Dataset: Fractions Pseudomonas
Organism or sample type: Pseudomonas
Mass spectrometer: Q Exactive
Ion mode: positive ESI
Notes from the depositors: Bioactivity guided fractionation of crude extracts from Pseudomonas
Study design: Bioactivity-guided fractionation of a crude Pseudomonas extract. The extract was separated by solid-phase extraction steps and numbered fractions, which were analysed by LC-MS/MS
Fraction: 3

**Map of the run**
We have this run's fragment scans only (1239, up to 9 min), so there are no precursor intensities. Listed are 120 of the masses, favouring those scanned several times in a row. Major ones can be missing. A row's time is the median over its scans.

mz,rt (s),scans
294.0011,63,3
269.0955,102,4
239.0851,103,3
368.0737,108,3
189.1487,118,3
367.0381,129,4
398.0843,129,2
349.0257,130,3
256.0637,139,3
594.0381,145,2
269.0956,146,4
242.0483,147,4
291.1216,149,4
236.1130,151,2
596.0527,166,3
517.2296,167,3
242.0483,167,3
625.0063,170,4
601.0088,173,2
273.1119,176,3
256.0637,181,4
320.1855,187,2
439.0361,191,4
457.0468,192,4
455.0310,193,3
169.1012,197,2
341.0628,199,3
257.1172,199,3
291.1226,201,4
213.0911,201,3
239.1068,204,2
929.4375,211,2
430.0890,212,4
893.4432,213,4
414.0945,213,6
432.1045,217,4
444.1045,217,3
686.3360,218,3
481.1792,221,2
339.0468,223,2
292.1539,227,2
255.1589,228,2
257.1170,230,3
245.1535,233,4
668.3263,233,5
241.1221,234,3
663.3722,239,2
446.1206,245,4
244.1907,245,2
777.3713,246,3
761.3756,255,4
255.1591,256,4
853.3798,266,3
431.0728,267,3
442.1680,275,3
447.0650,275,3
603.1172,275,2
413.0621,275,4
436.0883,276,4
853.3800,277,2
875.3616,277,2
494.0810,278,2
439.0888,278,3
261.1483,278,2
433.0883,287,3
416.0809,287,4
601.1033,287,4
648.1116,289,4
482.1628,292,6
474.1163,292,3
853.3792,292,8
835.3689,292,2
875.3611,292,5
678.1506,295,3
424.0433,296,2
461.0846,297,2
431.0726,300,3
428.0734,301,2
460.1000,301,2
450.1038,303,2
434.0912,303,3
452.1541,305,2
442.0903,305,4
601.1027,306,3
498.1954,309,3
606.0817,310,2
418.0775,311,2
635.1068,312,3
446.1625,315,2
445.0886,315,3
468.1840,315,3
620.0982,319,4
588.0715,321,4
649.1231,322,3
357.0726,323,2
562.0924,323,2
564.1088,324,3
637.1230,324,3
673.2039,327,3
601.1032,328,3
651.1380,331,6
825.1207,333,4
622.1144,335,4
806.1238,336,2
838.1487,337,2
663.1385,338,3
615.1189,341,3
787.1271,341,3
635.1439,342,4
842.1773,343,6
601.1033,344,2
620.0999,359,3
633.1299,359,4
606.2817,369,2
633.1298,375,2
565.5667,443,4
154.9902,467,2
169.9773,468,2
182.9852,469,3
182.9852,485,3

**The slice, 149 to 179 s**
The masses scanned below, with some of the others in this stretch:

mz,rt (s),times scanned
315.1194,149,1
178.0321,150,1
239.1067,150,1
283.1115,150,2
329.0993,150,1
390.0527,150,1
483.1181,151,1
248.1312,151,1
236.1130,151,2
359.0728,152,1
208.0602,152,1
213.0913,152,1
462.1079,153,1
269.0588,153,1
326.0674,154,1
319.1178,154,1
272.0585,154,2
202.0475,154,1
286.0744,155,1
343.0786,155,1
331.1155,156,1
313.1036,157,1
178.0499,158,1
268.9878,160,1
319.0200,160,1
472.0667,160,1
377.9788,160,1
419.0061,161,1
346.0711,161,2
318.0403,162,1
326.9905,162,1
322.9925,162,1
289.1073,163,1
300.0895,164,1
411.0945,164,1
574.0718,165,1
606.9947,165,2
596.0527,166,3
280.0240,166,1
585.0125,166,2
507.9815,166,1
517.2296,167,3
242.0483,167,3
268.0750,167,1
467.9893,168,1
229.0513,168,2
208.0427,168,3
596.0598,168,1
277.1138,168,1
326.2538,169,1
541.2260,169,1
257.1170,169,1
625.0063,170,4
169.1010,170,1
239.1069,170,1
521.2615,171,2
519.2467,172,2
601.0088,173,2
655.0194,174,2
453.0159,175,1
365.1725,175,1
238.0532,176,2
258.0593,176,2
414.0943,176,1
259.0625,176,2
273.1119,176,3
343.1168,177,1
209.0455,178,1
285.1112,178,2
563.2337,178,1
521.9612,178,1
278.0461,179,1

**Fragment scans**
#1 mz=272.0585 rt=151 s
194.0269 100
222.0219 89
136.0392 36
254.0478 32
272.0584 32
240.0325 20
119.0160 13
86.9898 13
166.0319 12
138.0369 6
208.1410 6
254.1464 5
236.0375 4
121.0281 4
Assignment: Likely formula C11H13NO5S ([M+H]+, ion C11H14NO5S+). Estimated probability 0.90.
Peak formulas, by exact mass:
- m/z 86.9898 C3H3OS+
- m/z 119.0160 C4H7O2S+
- m/z 136.0392 C7H6NO2+
- m/z 138.0369 C7H8NS+
- m/z 166.0319 C8H8NOS+
- m/z 194.0269 C9H8NO2S+ (C2H6O3 lost)
- m/z 222.0219 C10H8NO3S+
- m/z 236.0375 C11H10NO3S+ (2 H2O lost)
- m/z 240.0325 C10H10NO4S+ (CH4O lost)
- m/z 254.0478 C11H12NO4S+ (H2O lost)
- m/z 272.0584 precursor

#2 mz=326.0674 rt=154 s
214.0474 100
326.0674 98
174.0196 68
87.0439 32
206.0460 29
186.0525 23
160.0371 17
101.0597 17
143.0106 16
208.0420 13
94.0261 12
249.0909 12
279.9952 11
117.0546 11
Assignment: By mass alone: 117.0546 C5H9O3+, 101.0597 C5H9O2+, 87.0439 C4H7O2+. Formula candidates: C12H17NNaO6S+, score 0.09.

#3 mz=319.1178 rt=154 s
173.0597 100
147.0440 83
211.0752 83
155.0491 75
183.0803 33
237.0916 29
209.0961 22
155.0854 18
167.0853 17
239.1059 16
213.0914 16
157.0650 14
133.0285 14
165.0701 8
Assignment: Ion formula probably C17H19O6+. Estimated probability 0.81.
Peak formulas, by exact mass:
- m/z 133.0285 C8H5O2+
- m/z 147.0440 C9H7O2+
- m/z 155.0491 C11H7O+
- m/z 155.0854 C12H11+
- m/z 157.0650 C11H9O+
- m/z 165.0701 C13H9+
- m/z 167.0853 C13H11+
- m/z 173.0597 C11H9O2+
- m/z 183.0803 C13H11O+
- m/z 209.0961 C15H13O+
- m/z 211.0752 C14H11O2+
- m/z 213.0914 C14H13O2+
- m/z 237.0916 C16H13O2+
- m/z 239.1059 C16H15O2+ (CH4O4 lost)

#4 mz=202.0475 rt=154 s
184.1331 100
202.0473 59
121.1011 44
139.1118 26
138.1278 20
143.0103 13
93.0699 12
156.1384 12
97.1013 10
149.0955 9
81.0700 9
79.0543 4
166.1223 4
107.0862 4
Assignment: By mass alone: 93.0699 C7H9+.

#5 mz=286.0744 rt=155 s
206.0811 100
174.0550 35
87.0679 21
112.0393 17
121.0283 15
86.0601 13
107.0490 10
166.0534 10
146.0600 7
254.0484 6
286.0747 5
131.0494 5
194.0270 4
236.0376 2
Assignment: Ion formula probably C12H16NO5S+. Estimated probability 0.68.
Structure candidates for C12H15NO5S [M+H]+, most likely first:
- methyl 3-acetyl-5-[methyl(methylsulfonyl)amino]benzoate, COC(=O)c1cc(C(C)=O)cc(N(C)S(C)(=O)=O)c1, p=11%
- 4-methyl-3-morpholin-4-ylsulfonylbenzoic acid, Cc1ccc(C(=O)O)cc1S(=O)(=O)N1CCOCC1, p=7%
- not listed, p=82%
Peak formulas, by exact mass:
- m/z 86.0601 C4H8NO+
- m/z 107.0490 C7H7O+
- m/z 112.0393 C5H6NO2+
- m/z 121.0283 C7H5O2+
- m/z 131.0494 C9H7O+
- m/z 146.0600 C9H8NO+
- m/z 166.0534 C5H12NO3S+
- m/z 174.0550 C10H8NO2+
- m/z 206.0811 C11H12NO3+ (CH4O2S lost)
- m/z 254.0484 C11H12NO4S+ (CH4O lost)
- m/z 286.0747 precursor

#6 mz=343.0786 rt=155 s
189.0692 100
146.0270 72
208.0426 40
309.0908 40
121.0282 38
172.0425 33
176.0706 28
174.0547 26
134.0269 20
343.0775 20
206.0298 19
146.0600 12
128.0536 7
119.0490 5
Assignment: Likely formula C14H18N2O4S2 ([M+H]+, ion C14H19N2O4S2+). Estimated probability 0.71.
Peak formulas, by exact mass:
- m/z 119.0490 C8H7O+
- m/z 121.0282 C7H5O2+
- m/z 128.0536 C6H10NS+
- m/z 134.0269 C4H8NO2S+
- m/z 146.0270 C5H8NO2S+
- m/z 146.0600 C9H8NO+
- m/z 172.0425 C7H10NO2S+
- m/z 174.0547 C10H8NO2+
- m/z 176.0706 C10H10NO2+
- m/z 189.0692 C7H13N2O2S+
- m/z 206.0298 C7H12NO2S2+
- m/z 208.0426 C10H10NO2S+
- m/z 309.0908 C14H17N2O4S+ (H2S lost)
- m/z 343.0775 precursor

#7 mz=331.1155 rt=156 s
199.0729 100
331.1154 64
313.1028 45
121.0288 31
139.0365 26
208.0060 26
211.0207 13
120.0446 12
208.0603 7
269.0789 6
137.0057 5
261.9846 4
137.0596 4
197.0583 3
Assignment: Precursor loses C5H8O4 to 199.0729.

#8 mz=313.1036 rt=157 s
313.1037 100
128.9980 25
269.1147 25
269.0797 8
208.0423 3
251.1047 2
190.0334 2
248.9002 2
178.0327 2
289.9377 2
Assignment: Ion formula probably C14H21N2O2S2+. This ion alone may not settle the call.

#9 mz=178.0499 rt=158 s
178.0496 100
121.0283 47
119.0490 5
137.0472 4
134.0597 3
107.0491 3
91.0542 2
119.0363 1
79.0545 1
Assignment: Ion formula C9H8NO3+; adduct and structure open. Estimated probability 0.99.
Peak formulas, by exact mass:
- m/z 107.0491 C7H7O+ (C2HNO2 lost)
- m/z 119.0490 C8H7O+ (CHNO2 lost)
- m/z 121.0283 C7H5O2+ (C2H3NO lost)
- m/z 134.0597 C8H8NO+ (CO2 lost)
- m/z 178.0496 precursor

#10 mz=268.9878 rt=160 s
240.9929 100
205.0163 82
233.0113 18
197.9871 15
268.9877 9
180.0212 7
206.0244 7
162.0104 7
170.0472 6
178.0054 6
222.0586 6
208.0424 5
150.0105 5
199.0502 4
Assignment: Likely formula C11H6Cl2N2O2 ([M+H]+, ion C11H7Cl2N2O2+). Estimated probability 0.92.
Peak formulas, by exact mass:
- m/z 150.0105 C8H5ClN+
- m/z 162.0104 C9H5ClN+
- m/z 178.0054 C9H5ClNO+ (C2H2ClNO lost)
- m/z 180.0212 C9H7ClNO+ (C2ClNO lost)
- m/z 197.9871 C9H6Cl2N+ (C2HNO2 lost)
- m/z 199.0502 C11H7N2O2+ (Cl2 lost)
- m/z 205.0163 C10H6ClN2O+ (CHClO lost)
- m/z 233.0113 C11H6ClN2O2+ (HCl lost)
- m/z 240.9929 C10H7Cl2N2O+ (CO lost)
- m/z 268.9877 precursor

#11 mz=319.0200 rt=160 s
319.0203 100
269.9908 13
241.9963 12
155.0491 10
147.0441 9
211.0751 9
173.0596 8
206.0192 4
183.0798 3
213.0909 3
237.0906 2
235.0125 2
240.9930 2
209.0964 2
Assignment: Formula candidates: C14H11N2O3S2+, score 0.30.

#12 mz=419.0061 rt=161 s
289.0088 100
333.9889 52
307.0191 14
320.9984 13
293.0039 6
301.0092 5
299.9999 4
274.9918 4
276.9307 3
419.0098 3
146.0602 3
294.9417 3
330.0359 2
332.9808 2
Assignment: Reads as iron adduct ion (FeC17H15O9+). Estimated probability 0.53.

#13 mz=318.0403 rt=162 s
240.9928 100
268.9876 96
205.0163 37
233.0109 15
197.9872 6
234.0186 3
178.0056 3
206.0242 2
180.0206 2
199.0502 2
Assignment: Formula candidates: C10H14N3O5P2+, score 0.14; C12H14Cl2N3O3+, score 0.12.

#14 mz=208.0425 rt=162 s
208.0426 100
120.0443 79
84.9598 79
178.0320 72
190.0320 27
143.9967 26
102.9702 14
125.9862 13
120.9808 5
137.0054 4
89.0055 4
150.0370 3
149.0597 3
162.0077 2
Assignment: Likely formula C10H9NO2S ([M+H]+, ion C10H10NO2S+). Estimated probability 0.86.
Structure candidates for C10H9NO2S [M+H]+, most likely first:
- 2-(2-hydroxyphenyl)-4,5-dihydro-1,3-thiazole-4-carbaldehyde, O=CC1CSC(c2ccccc2O)=N1, p=12%
- 2-[5-(hydroxymethyl)-1,3-thiazol-2-yl]phenol, OCc1cnc(-c2ccccc2O)s1, p=7%
- not listed, p=81%
Peak formulas, by exact mass:
- m/z 89.0055 C3H5OS+
- m/z 120.0443 C7H6NO+ (C3H4OS lost)
- m/z 137.0054 C7H5OS+ (C3H5NO lost)
- m/z 178.0320 C9H8NOS+ (CH2O lost)
- m/z 190.0320 C10H8NOS+ (H2O lost)
- m/z 208.0426 precursor

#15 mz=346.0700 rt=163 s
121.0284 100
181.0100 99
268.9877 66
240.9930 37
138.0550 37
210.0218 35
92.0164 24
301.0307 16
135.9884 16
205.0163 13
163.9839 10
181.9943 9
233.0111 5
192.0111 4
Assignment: Formula candidates: C12H16N3O7S+, score 0.65. The first would be C12H15N3O7S as [M+H]+. Assuming C12H16N3O7S+: assigned ions: 268.9877 C9H5N2O6S+, 233.0111 C8H9O6S+, 210.0218 C9H8NO3S+, 205.0163 C7H9O5S+, 138.0550 C7H8NO2+, 135.9884 C2H2NO6+, 121.0284 C7H5O2+, 92.0164 C2H6NOS+.

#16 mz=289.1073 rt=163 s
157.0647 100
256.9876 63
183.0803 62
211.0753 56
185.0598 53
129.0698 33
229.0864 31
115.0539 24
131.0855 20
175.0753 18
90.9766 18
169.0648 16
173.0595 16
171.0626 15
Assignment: Ion formula C16H17O5+; adduct and structure open. Estimated probability 0.97.
Peak formulas, by exact mass:
- m/z 115.0539 C9H7+
- m/z 129.0698 C10H9+
- m/z 131.0855 C10H11+
- m/z 157.0647 C11H9O+
- m/z 169.0648 C12H9O+
- m/z 173.0595 C11H9O2+
- m/z 175.0753 C11H11O2+
- m/z 183.0803 C13H11O+
- m/z 185.0598 C12H9O2+
- m/z 211.0753 C14H11O2+ (C2H6O3 lost)
- m/z 229.0864 C14H13O3+ (C2H4O2 lost)

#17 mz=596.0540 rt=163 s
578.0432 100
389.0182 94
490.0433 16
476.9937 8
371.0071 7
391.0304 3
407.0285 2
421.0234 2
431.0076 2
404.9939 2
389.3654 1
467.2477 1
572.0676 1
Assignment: Precursor loses H2O to 578.0432. Formula candidates: C15H24N3O18P2+, score 0.20.

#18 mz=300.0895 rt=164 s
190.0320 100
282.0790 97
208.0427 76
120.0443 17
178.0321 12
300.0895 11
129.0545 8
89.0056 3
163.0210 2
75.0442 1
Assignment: Likely formula C13H17NO5S ([M+H]+, ion C13H18NO5S+). Estimated probability 0.90.
Peak formulas, by exact mass:
- m/z 120.0443 C7H6NO+
- m/z 129.0545 C6H9O3+
- m/z 178.0321 C9H8NOS+
- m/z 190.0320 C10H8NOS+
- m/z 208.0427 C10H10NO2S+ (C3H8O3 lost)
- m/z 282.0790 C13H16NO4S+ (H2O lost)
- m/z 300.0895 precursor

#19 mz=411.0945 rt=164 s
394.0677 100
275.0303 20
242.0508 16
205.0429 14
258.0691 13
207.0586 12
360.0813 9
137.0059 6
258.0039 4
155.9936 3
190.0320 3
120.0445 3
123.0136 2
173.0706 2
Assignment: Likely formula C20H18N4O2S2 ([M+H]+, ion C20H19N4O2S2+). Estimated probability 0.95.
Peak formulas, by exact mass:
- m/z 137.0059 C7H5OS+
- m/z 205.0429 C10H9N2OS+
- m/z 207.0586 C10H11N2OS+
- m/z 242.0508 C13H10N2OS+•
- m/z 258.0039 C13H8NOS2+
- m/z 258.0691 C13H12N3OS+
- m/z 275.0303 C13H11N2OS2+
- m/z 360.0813 C20H14N3O2S+
- m/z 394.0677 C20H16N3O2S2+ (NH3 lost)

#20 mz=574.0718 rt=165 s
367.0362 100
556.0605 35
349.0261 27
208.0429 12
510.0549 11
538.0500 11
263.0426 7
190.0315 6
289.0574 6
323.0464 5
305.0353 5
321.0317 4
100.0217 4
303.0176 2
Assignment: Precursor loses H2O to 556.0605, 2 H2O to 538.0500, CH2O2 + H2O to 510.0549.

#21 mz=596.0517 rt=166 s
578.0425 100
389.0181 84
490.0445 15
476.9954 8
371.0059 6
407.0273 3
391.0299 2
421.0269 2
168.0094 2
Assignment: Precursor loses H2O to 578.0425. Formula candidates: C23H18NO18+, score 0.80.

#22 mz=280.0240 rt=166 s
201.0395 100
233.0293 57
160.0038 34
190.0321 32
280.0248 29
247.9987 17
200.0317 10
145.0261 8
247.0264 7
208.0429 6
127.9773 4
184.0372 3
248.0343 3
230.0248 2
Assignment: Precursor loses CH4O to 247.9987. Formula candidates: C10H9F3NO3S+, score 0.16.

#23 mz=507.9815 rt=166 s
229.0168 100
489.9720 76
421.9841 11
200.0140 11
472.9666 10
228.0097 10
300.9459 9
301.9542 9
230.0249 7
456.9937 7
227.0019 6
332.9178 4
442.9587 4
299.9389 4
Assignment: Likely inorganic or metal-containing ion. Estimated probability 0.80.

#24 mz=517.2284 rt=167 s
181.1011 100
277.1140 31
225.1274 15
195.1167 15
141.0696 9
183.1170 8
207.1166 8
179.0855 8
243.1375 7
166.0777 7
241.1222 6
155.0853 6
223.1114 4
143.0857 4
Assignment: Ion formula probably C25H33N4O8+. Estimated probability 0.51.
Peak formulas, by exact mass:
- m/z 141.0696 C11H9+
- m/z 155.0853 C12H11+
- m/z 179.0855 C14H11+
- m/z 181.1011 C14H13+
- m/z 183.1170 C14H15+
- m/z 195.1167 C15H15+
- m/z 207.1166 C16H15+
- m/z 223.1114 C16H15O+
- m/z 225.1274 C16H17O+
- m/z 241.1222 C16H17O2+
- m/z 243.1375 C16H19O2+
- m/z 277.1140 C9H17N4O6+

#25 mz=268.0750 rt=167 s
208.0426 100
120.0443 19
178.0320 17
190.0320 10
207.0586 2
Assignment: Likely formula C11H13N3O3S ([M+H]+, ion C11H14N3O3S+). Estimated probability 0.85.
Peak formulas, by exact mass:
- m/z 120.0443 C7H6NO+
- m/z 178.0320 C9H8NOS+ (C2H6N2O2 lost)
- m/z 190.0320 C10H8NOS+ (CH6N2O2 lost)
- m/z 208.0426 C10H10NO2S+ (CH4N2O lost)

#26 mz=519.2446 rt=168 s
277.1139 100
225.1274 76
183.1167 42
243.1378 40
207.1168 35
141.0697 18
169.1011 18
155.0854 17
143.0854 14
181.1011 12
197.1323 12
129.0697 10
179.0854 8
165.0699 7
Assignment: Ion formula probably C25H35N4O8+. Estimated probability 0.82.
Peak formulas, by exact mass:
- m/z 129.0697 C10H9+
- m/z 141.0697 C11H9+
- m/z 143.0854 C11H11+
- m/z 155.0854 C12H11+
- m/z 165.0699 C13H9+
- m/z 169.1011 C13H13+
- m/z 179.0854 C14H11+
- m/z 181.1011 C14H13+
- m/z 183.1167 C14H15+
- m/z 197.1323 C15H17+
- m/z 207.1168 C16H15+
- m/z 225.1274 C16H17O+
- m/z 243.1378 C16H19O2+
- m/z 277.1139 C9H17N4O6+

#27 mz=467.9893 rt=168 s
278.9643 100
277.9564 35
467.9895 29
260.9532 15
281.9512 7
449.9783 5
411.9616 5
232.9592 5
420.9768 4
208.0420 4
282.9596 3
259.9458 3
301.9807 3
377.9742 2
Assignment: Likely inorganic or metal-containing ion. Estimated probability 0.80.

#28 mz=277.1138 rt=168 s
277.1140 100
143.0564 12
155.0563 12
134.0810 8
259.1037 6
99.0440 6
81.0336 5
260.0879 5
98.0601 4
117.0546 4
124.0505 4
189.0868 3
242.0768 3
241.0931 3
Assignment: [M+H]+ of C9H16N4O6, probably 5-amino-6-(D-ribitylamino)uracil, Nc1c(NCC(O)C(O)C(O)CO)[nH]c(=O)[nH]c1=O. Estimated probability 0.82.
Structure candidates for C9H16N4O6 [M+H]+, most likely first:
- 5-amino-6-(D-ribitylamino)uracil, Nc1c(NCC(O)C(O)C(O)CO)[nH]c(=O)[nH]c1=O, p=82%
- not listed, p=18%
Peak formulas, by exact mass:
- m/z 81.0336 C5H5O+
- m/z 98.0601 C5H8NO+
- m/z 99.0440 C5H7O2+
- m/z 117.0546 C5H9O3+
- m/z 124.0505 C5H6N3O+
- m/z 134.0810 C5H12NO3+
- m/z 143.0564 C4H7N4O2+ (piece *Nc1[nH]c(=O)[nH]c(=O)c1N)
- m/z 155.0563 C5H7N4O2+ (piece *CNc1[nH]c(=O)[nH]c(=O)c1N)
- m/z 189.0868 C7H13N2O4+ (C2H4N2O2 lost)
- m/z 241.0931 C9H13N4O4+ (2 H2O lost)
- m/z 242.0768 C9H12N3O5+ (H2O + NH3 lost)
- m/z 259.1037 C9H15N4O5+ (H2O lost)
- m/z 260.0879 C9H14N3O6+ (NH3 lost)
- m/z 277.1140 precursor

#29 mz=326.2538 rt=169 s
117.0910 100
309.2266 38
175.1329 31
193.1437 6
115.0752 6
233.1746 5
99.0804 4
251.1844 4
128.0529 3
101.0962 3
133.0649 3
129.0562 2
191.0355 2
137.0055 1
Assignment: Tentatively PPG (5), CC(O)COC(C)COC(C)COC(C)COC(C)CO or a related isomer (C15H32O6, [M+NH4]+). Estimated probability 0.57. Likely class: Organooxygen compounds.
Structure candidates for C15H32O6 [M+NH4]+, most likely first:
- PPG (5), CC(O)COC(C)COC(C)COC(C)COC(C)CO, p=33%
- OCCCOCCCOCCCOCCCOCCCO, p=22%
- CC(O)COCC(C)OCC(C)OCC(C)OCC(C)O (in silico), p=6%
- CC(O)COC(C)COCC(C)OCC(C)OCC(C)O, p=4%
- CC(O)COCC(C)OC(C)COCC(C)OC(C)CO, p=3%
- not listed, p=32%
Peak formulas, by exact mass:
- m/z 99.0804 C6H11O+
- m/z 115.0752 C6H11O2+
- m/z 117.0910 C6H13O2+
- m/z 175.1329 C9H19O3+
- m/z 193.1437 C9H21O4+
- m/z 233.1746 C12H25O4+
- m/z 309.2266 C15H33O6+ (NH3 lost)

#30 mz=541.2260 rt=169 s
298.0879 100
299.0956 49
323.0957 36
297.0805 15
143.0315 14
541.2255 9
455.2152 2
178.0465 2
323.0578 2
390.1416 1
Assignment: Ion formula probably C25H34N4NaO8+. This ion alone may not settle the call. Estimated probability 0.80.
Peak formulas, by exact mass:
- m/z 143.0315 C4H8NaO4+
- m/z 297.0805 C9H14N4NaO6+
- m/z 298.0879 C9H15N4NaO6+•
- m/z 299.0956 C9H16N4NaO6+
- m/z 323.0957 C11H16N4NaO6+
- m/z 541.2255 precursor

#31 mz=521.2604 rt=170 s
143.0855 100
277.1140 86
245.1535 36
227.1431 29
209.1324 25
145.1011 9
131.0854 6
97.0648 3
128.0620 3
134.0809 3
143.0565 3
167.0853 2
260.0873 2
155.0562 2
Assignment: Ion formula probably C25H37N4O8+. Estimated probability 0.85.
Peak formulas, by exact mass:
- m/z 131.0854 C10H11+
- m/z 143.0855 C11H11+
- m/z 145.1011 C11H13+
- m/z 209.1324 C16H17+
- m/z 227.1431 C16H19O+
- m/z 245.1535 C16H21O2+
- m/z 277.1140 C9H17N4O6+

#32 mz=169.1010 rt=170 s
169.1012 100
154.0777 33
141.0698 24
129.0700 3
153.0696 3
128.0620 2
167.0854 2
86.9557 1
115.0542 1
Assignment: Ion formula C13H13+; adduct and structure open. Estimated probability 1.00.
Peak formulas, by exact mass:
- m/z 129.0700 C10H9+ (C3H4 lost)
- m/z 141.0698 C11H9+ (C2H4 lost)
- m/z 153.0696 C12H9+ (CH4 lost)
- m/z 154.0777 C12H10+•
- m/z 169.1012 precursor

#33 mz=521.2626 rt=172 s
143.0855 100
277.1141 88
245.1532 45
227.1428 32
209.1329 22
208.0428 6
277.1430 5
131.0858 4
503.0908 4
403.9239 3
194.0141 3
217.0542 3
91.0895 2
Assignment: Likely formula C25H36N4O8 ([M+H]+, ion C25H37N4O8+). Estimated probability 0.79.
Peak formulas, by exact mass:
- m/z 131.0858 C10H11+
- m/z 143.0855 C11H11+
- m/z 209.1329 C16H17+
- m/z 227.1428 C16H19O+
- m/z 245.1532 C16H21O2+
- m/z 277.1141 C9H17N4O6+
- m/z 277.1430 C16H21O4+

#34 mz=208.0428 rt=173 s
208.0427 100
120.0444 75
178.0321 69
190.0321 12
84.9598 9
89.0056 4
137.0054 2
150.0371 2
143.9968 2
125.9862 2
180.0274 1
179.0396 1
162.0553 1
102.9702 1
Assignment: Ion formula C10H10NO2S+; adduct and structure open. Estimated probability 1.00.
Peak formulas, by exact mass:
- m/z 89.0056 C3H5OS+
- m/z 120.0444 C7H6NO+ (C3H4OS lost)
- m/z 178.0321 C9H8NOS+ (CH2O lost)
- m/z 190.0321 C10H8NOS+ (H2O lost)
- m/z 208.0427 precursor

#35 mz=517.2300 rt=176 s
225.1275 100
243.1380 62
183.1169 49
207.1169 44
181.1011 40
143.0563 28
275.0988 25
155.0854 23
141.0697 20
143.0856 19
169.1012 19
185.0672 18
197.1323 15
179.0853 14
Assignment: By mass alone: 169.1012 C13H13+, 155.0854 C12H11+, 143.0856 C11H11+, 141.0697 C11H9+.

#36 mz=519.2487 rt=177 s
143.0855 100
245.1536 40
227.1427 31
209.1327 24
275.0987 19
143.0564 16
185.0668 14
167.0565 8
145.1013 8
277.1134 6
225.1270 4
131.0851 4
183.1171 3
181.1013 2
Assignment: By mass alone: 145.1013 C11H13+, 143.0855 C11H11+.

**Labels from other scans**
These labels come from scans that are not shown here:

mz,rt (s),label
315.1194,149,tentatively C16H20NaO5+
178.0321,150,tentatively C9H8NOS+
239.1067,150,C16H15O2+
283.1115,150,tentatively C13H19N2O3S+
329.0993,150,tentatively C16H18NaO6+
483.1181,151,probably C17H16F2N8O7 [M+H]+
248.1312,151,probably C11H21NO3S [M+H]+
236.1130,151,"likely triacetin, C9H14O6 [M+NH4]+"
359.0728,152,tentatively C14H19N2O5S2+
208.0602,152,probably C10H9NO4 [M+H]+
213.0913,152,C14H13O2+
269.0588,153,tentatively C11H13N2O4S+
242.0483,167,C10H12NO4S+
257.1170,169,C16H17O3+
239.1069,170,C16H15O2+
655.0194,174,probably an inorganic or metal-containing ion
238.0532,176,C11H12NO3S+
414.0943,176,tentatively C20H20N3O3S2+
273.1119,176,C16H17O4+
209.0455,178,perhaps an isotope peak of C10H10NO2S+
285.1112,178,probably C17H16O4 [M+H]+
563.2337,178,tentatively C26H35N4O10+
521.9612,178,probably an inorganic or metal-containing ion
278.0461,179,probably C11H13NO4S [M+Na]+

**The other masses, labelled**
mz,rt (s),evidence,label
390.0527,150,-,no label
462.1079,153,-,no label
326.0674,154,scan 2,no label
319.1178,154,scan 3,tentatively C17H19O6+
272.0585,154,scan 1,probably C11H13NO5S [M+H]+
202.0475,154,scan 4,no label
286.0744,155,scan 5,tentatively C12H16NO5S+
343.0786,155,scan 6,probably C14H18N2O4S2 [M+H]+
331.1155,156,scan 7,no label
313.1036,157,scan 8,tentatively C14H21N2O2S2+
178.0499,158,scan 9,C9H8NO3+
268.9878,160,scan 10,probably C11H6Cl2N2O2 [M+H]+
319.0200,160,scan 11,no label
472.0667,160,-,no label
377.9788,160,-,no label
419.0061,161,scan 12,probably an iron adduct ion
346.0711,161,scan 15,no label
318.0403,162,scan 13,no label
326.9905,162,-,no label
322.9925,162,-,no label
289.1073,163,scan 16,C16H17O5+
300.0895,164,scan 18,probably C13H17NO5S [M+H]+
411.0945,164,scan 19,probably C20H18N4O2S2 [M+H]+
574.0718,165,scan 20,no label
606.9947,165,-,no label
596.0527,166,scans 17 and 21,no label
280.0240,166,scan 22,no label
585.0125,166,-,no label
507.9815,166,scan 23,probably an inorganic or metal-containing ion
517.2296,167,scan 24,tentatively C25H33N4O8+
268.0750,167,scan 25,probably C11H13N3O3S [M+H]+
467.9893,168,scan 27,probably an inorganic or metal-containing ion
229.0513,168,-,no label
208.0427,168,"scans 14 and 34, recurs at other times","probably C10H9NO2S [M+H]+ (perhaps background, or a peak's tail)"
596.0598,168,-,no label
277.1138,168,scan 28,"likely 5-amino-6-(D-ribitylamino)uracil, C9H16N4O6 [M+H]+"
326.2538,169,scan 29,"tentatively PPG (5) or an isomer, C15H32O6 [M+NH4]+, usually a lab contaminant"
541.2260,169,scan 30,tentatively C25H34N4NaO8+
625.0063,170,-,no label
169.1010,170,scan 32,C13H13+
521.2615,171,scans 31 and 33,probably C25H36N4O8 [M+H]+
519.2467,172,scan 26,tentatively C25H35N4O8+
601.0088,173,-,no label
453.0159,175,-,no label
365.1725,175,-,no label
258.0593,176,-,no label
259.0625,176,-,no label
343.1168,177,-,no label